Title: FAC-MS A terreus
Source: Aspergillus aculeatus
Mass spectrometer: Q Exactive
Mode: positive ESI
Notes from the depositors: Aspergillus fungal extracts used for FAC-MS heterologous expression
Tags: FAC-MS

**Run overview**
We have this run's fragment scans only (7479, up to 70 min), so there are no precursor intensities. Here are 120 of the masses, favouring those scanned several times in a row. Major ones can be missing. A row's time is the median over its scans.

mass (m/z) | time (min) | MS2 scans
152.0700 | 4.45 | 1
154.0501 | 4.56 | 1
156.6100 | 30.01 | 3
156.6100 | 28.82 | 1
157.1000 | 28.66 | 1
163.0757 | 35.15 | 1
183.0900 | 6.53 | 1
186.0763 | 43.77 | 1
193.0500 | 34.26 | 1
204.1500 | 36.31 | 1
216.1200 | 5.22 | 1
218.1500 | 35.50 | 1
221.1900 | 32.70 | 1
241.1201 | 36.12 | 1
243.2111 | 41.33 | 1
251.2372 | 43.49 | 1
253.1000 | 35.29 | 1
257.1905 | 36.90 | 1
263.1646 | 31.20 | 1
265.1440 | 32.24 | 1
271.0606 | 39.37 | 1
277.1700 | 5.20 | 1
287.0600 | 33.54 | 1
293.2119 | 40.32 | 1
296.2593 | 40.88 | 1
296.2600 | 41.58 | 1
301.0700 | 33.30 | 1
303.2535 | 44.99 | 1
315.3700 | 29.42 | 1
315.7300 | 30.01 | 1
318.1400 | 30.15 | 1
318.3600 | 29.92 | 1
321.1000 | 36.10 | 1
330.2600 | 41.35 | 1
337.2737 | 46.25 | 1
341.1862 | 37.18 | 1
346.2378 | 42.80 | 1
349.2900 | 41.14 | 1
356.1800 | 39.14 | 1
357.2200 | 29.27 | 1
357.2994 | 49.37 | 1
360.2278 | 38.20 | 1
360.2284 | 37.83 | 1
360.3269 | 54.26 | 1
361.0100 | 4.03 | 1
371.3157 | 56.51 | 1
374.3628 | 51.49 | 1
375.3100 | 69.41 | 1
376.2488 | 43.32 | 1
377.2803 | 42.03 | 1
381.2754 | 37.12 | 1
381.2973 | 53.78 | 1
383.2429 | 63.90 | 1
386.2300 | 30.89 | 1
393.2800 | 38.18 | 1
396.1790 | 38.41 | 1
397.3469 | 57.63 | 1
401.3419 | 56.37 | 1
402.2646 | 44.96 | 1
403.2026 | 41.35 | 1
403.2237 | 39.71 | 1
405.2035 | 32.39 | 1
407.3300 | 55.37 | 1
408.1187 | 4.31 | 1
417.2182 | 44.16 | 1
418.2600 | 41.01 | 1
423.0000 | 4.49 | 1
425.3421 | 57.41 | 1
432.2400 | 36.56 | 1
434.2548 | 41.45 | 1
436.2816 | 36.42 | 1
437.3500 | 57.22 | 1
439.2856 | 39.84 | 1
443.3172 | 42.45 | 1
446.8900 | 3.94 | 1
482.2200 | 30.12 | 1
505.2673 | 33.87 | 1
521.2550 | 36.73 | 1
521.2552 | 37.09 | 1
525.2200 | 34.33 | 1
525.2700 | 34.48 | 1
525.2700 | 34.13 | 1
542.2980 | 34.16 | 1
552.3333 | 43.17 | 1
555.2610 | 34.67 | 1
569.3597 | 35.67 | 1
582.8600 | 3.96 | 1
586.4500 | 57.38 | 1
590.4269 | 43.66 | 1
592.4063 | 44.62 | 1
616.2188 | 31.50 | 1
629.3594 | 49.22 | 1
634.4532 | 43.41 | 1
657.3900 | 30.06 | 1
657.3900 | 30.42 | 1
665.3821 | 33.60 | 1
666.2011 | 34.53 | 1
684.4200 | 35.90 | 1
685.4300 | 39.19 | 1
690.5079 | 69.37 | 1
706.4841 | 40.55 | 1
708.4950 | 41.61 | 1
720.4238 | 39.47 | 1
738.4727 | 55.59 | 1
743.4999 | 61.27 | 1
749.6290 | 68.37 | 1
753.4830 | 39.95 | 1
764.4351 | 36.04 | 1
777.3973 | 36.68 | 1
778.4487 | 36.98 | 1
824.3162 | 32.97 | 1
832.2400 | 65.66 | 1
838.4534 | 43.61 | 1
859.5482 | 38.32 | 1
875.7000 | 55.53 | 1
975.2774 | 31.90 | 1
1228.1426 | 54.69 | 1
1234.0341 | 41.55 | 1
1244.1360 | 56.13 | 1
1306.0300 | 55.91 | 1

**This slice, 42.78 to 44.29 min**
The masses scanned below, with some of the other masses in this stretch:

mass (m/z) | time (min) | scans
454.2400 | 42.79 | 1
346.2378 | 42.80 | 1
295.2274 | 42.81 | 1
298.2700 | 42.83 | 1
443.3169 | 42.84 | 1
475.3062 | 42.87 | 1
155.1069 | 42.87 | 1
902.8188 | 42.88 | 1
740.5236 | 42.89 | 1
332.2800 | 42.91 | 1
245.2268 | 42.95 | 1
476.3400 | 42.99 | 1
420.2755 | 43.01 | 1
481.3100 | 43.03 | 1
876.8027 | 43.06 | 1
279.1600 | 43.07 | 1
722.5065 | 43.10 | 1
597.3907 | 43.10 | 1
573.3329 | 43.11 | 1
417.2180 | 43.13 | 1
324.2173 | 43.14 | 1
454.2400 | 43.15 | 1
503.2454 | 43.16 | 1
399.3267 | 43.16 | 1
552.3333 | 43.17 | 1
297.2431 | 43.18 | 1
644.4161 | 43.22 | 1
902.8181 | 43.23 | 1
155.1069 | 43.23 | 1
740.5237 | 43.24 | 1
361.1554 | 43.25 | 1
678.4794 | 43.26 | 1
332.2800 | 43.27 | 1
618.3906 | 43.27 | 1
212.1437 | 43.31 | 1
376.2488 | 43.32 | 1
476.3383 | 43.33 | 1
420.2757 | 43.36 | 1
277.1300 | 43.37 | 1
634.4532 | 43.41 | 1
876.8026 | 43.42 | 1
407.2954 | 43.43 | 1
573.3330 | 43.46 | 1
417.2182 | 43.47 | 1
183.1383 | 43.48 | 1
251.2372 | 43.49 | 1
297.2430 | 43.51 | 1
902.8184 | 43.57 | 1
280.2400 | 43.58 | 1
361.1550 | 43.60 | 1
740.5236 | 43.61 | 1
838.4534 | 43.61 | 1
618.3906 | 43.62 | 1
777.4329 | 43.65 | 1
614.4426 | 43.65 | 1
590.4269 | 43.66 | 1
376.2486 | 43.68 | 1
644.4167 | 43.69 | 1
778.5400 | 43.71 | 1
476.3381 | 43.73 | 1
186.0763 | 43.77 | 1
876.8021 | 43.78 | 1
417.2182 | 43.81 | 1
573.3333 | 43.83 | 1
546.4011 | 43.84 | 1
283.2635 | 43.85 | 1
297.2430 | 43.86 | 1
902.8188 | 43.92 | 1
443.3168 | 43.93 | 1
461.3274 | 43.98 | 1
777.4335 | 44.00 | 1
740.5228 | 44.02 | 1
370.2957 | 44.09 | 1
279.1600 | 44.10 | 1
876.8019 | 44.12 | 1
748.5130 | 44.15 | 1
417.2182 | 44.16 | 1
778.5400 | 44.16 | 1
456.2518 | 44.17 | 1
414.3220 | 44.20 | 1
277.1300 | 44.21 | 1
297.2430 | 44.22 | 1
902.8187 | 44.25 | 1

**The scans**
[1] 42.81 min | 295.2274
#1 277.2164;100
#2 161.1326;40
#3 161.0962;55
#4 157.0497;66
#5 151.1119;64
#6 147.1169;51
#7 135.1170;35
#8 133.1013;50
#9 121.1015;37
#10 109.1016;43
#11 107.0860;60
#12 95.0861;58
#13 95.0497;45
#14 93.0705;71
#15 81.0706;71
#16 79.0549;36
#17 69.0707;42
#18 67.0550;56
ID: The precursor loses H2O (water) to 277.2164. FA 18:3;O, C18H30O3, [M+H]+ (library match).

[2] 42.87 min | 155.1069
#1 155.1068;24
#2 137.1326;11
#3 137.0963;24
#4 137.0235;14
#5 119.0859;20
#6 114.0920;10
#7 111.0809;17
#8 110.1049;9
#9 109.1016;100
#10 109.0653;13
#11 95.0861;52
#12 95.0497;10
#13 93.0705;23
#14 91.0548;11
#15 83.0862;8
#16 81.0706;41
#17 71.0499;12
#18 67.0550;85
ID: Assigned product ions: 109.1016 C8H13+, 95.0861 C7H11+, 67.0550 C5H7+. C9H14O2, [M+H]+: FA 9:2 or an isomer (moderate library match).

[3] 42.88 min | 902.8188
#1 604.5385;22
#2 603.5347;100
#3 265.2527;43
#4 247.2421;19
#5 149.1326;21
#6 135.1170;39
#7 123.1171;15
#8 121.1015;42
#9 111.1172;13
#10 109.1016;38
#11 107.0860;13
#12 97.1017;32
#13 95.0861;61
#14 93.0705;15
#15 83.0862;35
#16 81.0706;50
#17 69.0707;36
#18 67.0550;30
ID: [M+NH4]+ of TG 54:3, C57H104O6 (rule-based lipid annotation).

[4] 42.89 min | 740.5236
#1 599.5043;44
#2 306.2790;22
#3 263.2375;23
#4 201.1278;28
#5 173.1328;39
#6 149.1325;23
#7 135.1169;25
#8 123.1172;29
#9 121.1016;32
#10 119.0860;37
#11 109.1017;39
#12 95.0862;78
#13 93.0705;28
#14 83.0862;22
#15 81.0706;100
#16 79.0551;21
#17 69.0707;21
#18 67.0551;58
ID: Formula only (level 4): ion C41H75NO8P+; adduct uncertain.

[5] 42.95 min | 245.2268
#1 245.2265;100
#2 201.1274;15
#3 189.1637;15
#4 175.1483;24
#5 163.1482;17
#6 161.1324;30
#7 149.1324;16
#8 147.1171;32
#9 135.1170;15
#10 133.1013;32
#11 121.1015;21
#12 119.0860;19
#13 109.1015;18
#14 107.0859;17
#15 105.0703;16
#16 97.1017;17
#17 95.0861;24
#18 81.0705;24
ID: Small ions: 147.1171 C11H15+, 133.1013 C10H13+, 121.1015 C9H13+, 95.0861 C7H11+, 81.0705 C6H9+.

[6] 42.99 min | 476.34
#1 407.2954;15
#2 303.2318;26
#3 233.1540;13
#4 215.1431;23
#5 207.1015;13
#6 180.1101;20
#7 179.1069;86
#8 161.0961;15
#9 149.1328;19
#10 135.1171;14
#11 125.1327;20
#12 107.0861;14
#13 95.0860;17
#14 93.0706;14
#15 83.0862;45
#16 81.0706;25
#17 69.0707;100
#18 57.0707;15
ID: Small ions: 125.1327 C9H17+, 95.0860 C7H11+, 83.0862 C6H11+, 81.0706 C6H9+, 69.0707 C5H9+.

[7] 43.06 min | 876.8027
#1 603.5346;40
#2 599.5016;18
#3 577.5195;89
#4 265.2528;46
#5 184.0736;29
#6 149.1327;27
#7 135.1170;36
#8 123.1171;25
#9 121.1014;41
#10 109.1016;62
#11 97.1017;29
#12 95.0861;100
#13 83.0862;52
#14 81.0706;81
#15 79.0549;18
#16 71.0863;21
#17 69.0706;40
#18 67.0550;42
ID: triacylglycerol; TG 52:2; C55H102O6; [M+NH4]+.

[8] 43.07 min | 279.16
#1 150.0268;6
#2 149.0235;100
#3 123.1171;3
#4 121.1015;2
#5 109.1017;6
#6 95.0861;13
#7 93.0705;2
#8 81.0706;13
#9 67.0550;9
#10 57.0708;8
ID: Fragments: 149.0235 C8H5O3+, 95.0861 C7H11+, 81.0706 C6H9+. Tentative: Dibutyl phthalate (C16H22O4, [M+H]+), CCCCOC(=O)c1ccccc1C(=O)OCCCC, or a close isomer. Could also be Diisobutyl phthalate (CC(C)COC(=O)c1ccccc1C(=O)OCC(C)C).

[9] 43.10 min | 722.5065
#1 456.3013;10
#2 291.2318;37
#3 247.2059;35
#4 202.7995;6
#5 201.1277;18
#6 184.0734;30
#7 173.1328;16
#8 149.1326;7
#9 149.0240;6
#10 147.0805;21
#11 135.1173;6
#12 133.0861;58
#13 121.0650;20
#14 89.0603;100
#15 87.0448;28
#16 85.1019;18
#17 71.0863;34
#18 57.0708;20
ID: Small ions: 89.0603 C4H9O2+, 87.0448 C4H7O2+, 85.1019 C6H13+, 71.0863 C5H11+, 57.0708 C4H9+. Commonly read as 89.0603 (polyethylene glycol unit), though other structures fit.

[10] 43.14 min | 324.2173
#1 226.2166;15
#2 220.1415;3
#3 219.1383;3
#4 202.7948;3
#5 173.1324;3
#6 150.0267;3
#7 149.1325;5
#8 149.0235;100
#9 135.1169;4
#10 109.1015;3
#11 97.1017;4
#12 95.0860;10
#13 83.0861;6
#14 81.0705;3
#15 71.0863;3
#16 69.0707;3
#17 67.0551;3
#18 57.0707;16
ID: Small ions: 95.0860 C7H11+, 83.0861 C6H11+, 57.0707 C4H9+. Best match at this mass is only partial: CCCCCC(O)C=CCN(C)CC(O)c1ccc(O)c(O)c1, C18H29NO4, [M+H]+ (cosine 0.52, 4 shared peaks).

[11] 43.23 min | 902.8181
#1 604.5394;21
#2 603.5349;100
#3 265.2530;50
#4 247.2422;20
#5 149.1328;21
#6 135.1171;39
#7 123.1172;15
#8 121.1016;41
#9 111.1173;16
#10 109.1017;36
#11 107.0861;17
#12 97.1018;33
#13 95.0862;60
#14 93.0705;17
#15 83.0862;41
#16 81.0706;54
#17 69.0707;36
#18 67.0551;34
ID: Peaks explained: 603.5349 C39H71O4+, 95.0862 C7H11+. [M+NH4]+ of TG 54:3, C57H104O6 (rule-based lipid annotation).

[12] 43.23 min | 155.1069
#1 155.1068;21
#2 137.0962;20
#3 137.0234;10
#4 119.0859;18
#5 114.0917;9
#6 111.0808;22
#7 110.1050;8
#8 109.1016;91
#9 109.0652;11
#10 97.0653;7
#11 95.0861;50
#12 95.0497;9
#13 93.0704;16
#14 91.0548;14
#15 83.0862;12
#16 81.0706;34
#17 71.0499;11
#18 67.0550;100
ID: Fragment formulas: 137.0962 C9H13O+, 111.0808 C7H11O+, 109.1016 C8H13+, 95.0861 C7H11+, 81.0706 C6H9+, 67.0550 C5H7+. [M+H]+ of FA 9:2, C9H14O2; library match, given at the level the spectrum supports. Double-bond position and branching are not determined.

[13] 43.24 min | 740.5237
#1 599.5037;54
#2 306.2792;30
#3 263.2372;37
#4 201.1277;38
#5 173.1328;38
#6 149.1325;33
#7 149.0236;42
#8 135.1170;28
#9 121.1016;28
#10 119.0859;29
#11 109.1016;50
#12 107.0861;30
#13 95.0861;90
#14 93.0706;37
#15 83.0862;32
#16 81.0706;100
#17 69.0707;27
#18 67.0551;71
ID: Level 4: C41H75NO8P+.

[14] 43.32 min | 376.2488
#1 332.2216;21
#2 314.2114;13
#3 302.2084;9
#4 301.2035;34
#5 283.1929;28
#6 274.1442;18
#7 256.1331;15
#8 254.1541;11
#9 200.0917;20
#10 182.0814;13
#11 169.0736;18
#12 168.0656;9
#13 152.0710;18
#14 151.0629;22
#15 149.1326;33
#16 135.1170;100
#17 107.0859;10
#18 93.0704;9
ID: Small ions: 107.0859 C8H11+, 93.0704 C7H9+.

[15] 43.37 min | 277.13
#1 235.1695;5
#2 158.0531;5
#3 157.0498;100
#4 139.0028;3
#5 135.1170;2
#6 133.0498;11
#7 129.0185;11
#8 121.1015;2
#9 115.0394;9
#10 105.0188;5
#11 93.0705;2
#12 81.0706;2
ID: Fragments: 157.0498 C7H9O4+, 133.0498 C5H9O4+, 129.0185 C5H5O4+. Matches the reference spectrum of Triethyl citrate. Formula C12H20O7, ion [M+H]+, structure CCOC(=O)CC(O)(CC(=O)OCC)C(=O)OCC.

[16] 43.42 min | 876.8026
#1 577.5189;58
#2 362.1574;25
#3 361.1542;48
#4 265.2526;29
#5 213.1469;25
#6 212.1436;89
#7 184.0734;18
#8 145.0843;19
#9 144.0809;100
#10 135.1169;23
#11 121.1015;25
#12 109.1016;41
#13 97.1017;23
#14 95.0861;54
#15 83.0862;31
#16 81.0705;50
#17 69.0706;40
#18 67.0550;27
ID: Precursor ion composition C55H106NO6+; no structure assigned.

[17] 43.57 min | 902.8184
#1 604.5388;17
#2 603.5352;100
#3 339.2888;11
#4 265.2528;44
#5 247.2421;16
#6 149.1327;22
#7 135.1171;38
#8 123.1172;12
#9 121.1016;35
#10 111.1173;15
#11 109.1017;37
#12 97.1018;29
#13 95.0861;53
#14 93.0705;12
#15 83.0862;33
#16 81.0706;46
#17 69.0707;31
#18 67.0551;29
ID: Lipid: TG 54:3 (C57H104O6, [M+NH4]+). Only the total of carbons and double bonds is known.

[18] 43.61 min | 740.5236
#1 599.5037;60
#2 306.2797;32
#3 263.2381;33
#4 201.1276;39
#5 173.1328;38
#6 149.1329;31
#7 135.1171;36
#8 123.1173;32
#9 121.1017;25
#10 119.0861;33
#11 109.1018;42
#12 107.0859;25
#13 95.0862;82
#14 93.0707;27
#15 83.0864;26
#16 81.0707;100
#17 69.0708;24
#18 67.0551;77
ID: Fragments: 599.5037 C39H67O4+, 95.0862 C7H11+, 81.0707 C6H9+, 67.0551 C5H7+. Level 4: C41H75NO8P+.

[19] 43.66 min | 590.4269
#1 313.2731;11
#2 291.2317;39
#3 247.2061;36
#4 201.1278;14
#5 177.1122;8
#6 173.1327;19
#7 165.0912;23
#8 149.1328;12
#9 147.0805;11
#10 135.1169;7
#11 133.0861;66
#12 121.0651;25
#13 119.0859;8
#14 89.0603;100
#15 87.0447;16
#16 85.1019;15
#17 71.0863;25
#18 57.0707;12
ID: Small ions: 121.0651 C8H9O+, 89.0603 C4H9O2+, 87.0447 C4H7O2+, 85.1019 C6H13+, 71.0863 C5H11+. Commonly read as 89.0603 (polyethylene glycol unit), though other structures fit.

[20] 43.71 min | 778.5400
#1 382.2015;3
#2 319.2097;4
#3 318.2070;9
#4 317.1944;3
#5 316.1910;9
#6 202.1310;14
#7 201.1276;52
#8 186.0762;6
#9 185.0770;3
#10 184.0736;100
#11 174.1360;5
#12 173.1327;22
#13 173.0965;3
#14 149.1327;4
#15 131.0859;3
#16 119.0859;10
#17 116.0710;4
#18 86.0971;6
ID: phosphatidylcholine; PC 36:6; C44H76NO8P; [M+H]+. Only the total of carbons and double bonds is known.

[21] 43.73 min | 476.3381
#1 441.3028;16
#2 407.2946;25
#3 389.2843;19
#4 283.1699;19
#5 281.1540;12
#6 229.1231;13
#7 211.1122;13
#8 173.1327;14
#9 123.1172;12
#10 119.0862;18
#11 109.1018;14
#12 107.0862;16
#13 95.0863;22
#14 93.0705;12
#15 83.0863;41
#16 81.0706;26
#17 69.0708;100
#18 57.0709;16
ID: Small ions: 119.0862 C9H11+, 95.0863 C7H11+, 83.0863 C6H11+, 81.0706 C6H9+, 69.0708 C5H9+.

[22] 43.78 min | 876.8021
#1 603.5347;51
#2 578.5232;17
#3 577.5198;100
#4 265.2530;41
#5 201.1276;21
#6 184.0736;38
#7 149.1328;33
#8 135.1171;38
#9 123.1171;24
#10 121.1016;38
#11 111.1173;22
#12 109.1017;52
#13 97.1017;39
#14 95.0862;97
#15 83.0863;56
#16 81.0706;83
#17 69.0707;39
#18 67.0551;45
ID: Lipid: TG 52:2 (C55H102O6, [M+NH4]+).

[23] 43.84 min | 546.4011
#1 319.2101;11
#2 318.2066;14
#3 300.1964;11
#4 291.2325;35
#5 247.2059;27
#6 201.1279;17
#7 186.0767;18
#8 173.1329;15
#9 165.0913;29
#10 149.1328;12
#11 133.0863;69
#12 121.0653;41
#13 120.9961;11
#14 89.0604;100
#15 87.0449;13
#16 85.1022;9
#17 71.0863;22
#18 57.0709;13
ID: Small ions: 133.0863 C6H13O3+, 121.0653 C8H9O+, 89.0604 C4H9O2+, 87.0449 C4H7O2+, 71.0863 C5H11+. Commonly read as 133.0863 (polyethylene glycol unit), 89.0604 (polyethylene glycol unit), though other structures fit.

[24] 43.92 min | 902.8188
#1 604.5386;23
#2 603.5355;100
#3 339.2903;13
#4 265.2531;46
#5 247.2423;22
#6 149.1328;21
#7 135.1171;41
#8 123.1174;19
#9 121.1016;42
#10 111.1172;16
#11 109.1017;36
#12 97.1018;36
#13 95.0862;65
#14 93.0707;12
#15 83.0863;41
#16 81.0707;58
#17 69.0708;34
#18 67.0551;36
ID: Lipid: TG 54:3 (C57H104O6, [M+NH4]+).

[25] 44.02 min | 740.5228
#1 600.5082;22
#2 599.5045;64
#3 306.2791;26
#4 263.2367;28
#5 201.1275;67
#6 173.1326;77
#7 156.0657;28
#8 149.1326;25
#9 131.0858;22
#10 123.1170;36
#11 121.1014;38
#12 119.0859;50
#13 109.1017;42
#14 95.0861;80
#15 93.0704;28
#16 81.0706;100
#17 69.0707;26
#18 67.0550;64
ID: Formula only (level 4): ion C41H75NO8P+; adduct uncertain.

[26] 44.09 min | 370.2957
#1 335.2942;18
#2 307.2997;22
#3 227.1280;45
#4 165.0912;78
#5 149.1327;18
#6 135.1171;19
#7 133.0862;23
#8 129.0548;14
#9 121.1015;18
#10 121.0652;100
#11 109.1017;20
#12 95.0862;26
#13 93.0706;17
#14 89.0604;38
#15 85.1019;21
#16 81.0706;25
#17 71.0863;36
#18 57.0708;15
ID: Small ions: 121.0652 C8H9O+, 95.0862 C7H11+, 89.0604 C4H9O2+, 81.0706 C6H9+, 71.0863 C5H11+. Commonly read as 89.0604 (polyethylene glycol unit), though other structures fit. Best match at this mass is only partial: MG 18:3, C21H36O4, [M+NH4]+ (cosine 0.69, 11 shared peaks).

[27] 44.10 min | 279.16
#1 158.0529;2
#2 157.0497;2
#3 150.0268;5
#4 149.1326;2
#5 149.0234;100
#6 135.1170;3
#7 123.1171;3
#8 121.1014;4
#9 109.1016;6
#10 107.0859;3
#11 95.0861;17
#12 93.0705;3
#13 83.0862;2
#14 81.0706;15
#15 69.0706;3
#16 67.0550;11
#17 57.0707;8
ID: Assigned product ions: 149.0234 C8H5O3+, 95.0861 C7H11+, 81.0706 C6H9+, 67.0550 C5H7+. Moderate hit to Dibutyl phthalate, c1cccc(C(=O)OCCCC)c1C(=O)OCCCC; C16H22O4 as [M+H]+. The formula is firmer than the structure.

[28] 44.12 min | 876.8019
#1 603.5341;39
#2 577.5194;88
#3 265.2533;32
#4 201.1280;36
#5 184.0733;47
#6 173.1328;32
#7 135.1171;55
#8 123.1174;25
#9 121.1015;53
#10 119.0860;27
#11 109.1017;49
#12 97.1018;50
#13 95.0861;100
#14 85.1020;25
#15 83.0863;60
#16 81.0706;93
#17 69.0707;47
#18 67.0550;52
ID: Level 3: TG 52:2 | C55H102O6 | [M+NH4]+.

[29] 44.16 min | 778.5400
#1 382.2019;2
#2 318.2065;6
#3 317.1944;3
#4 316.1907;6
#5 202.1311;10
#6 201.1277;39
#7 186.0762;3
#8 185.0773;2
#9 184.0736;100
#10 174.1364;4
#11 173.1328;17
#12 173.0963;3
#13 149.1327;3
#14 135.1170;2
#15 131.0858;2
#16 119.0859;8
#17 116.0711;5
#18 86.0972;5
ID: [M+H]+ of PC 36:6, C44H76NO8P (rule-based lipid annotation).

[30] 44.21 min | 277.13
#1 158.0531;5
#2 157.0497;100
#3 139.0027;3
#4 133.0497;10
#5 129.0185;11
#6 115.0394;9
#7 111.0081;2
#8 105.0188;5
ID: Fragments: 157.0497 C7H9O4+, 129.0185 C5H5O4+. Triethyl citrate, C12H20O7, [M+H]+, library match (level 2). SMILES CCOC(=O)CC(O)(CC(=O)OCC)C(=O)OCC

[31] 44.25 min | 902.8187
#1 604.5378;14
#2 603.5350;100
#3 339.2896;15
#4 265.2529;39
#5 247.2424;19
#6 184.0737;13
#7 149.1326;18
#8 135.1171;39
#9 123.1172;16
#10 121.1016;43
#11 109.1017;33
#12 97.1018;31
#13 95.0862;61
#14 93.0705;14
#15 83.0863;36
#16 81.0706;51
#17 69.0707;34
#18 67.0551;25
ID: Level 3: TG 54:3 | C57H104O6 | [M+NH4]+.

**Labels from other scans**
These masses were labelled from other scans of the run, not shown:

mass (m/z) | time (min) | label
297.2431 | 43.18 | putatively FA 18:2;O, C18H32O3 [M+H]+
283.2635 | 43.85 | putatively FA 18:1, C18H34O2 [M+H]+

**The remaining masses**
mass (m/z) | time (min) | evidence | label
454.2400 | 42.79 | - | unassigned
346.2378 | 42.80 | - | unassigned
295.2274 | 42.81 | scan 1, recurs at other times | putatively FA 18:3;O, C18H30O3 [M+H]+ (perhaps background, or a peak's tail)
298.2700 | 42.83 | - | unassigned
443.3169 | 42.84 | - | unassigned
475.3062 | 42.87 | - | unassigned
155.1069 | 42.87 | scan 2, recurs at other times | tentatively FA 9:2 or an isomer, C9H14O2 [M+H]+ (perhaps background, or a peak's tail)
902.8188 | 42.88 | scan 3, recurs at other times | TG 54:3, C57H104O6 [M+NH4]+ (perhaps background, or a peak's tail)
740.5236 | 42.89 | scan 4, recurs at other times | C41H75NO8P+ (perhaps background, or a peak's tail)
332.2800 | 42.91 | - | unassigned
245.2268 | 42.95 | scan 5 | unassigned
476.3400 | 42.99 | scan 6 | unassigned
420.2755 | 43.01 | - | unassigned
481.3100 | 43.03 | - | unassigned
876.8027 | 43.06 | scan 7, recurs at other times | TG 52:2, C55H102O6 [M+NH4]+ (perhaps background, or a peak's tail)
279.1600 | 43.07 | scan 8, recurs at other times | tentatively Dibutyl phthalate or an isomer, C16H22O4 [M+H]+, usually a lab contaminant (perhaps background, or a peak's tail)
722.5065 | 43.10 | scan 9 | unassigned
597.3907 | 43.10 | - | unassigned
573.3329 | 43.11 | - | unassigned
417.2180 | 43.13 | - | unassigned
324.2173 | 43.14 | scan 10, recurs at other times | unassigned (perhaps background, or a peak's tail)
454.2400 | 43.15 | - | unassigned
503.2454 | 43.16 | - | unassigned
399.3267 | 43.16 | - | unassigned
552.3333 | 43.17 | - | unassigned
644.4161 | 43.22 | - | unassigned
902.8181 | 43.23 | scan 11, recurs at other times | TG 54:3, C57H104O6 [M+NH4]+ (perhaps background, or a peak's tail)
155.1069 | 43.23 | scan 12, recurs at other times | putatively FA 9:2, C9H14O2 [M+H]+ (perhaps background, or a peak's tail)
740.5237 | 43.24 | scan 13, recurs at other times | C41H75NO8P+ (perhaps background, or a peak's tail)
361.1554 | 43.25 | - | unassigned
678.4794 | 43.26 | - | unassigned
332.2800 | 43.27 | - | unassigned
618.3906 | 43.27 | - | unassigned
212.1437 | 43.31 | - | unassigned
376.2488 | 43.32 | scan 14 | unassigned
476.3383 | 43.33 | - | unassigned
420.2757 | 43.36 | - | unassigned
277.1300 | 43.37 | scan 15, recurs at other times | putatively Triethyl citrate, C12H20O7 [M+H]+, usually a lab contaminant (perhaps background, or a peak's tail)
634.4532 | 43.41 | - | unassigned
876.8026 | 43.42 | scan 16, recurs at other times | C55H106NO6+ (perhaps background, or a peak's tail)
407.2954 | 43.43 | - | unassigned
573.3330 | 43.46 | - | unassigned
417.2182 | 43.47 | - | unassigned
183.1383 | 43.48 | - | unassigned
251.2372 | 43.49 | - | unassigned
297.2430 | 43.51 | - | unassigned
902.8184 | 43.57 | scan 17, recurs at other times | TG 54:3, C57H104O6 [M+NH4]+ (perhaps background, or a peak's tail)
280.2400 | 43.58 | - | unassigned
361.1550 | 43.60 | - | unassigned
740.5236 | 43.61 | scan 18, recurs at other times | C41H75NO8P+ (perhaps background, or a peak's tail)
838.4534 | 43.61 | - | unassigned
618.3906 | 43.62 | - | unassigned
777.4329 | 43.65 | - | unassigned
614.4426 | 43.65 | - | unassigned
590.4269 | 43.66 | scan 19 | unassigned
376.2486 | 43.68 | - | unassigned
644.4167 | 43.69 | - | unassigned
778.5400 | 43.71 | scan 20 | PC 36:6, C44H76NO8P [M+H]+
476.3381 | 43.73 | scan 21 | unassigned
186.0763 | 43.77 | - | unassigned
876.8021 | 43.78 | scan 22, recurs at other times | TG 52:2, C55H102O6 [M+NH4]+ (perhaps background, or a peak's tail)
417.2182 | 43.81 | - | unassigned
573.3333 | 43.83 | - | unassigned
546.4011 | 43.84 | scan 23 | unassigned
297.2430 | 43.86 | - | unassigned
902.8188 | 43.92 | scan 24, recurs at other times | TG 54:3, C57H104O6 [M+NH4]+ (perhaps background, or a peak's tail)
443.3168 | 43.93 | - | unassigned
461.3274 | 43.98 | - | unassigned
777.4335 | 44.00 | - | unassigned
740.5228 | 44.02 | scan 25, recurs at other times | C41H75NO8P+ (perhaps background, or a peak's tail)
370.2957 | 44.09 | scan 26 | unassigned
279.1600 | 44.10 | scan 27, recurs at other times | tentatively Dibutyl phthalate or an isomer, C16H22O4 [M+H]+, usually a lab contaminant (perhaps background, or a peak's tail)
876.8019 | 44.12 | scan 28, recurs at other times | TG 52:2, C55H102O6 [M+NH4]+ (perhaps background, or a peak's tail)
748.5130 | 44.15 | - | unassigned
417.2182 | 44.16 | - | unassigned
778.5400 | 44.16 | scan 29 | PC 36:6, C44H76NO8P [M+H]+
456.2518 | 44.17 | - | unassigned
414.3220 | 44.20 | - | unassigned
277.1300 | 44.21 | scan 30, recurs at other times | putatively Triethyl citrate, C12H20O7 [M+H]+, usually a lab contaminant (perhaps background, or a peak's tail)
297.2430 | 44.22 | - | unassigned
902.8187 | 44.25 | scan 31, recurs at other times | TG 54:3, C57H104O6 [M+NH4]+ (perhaps background, or a peak's tail)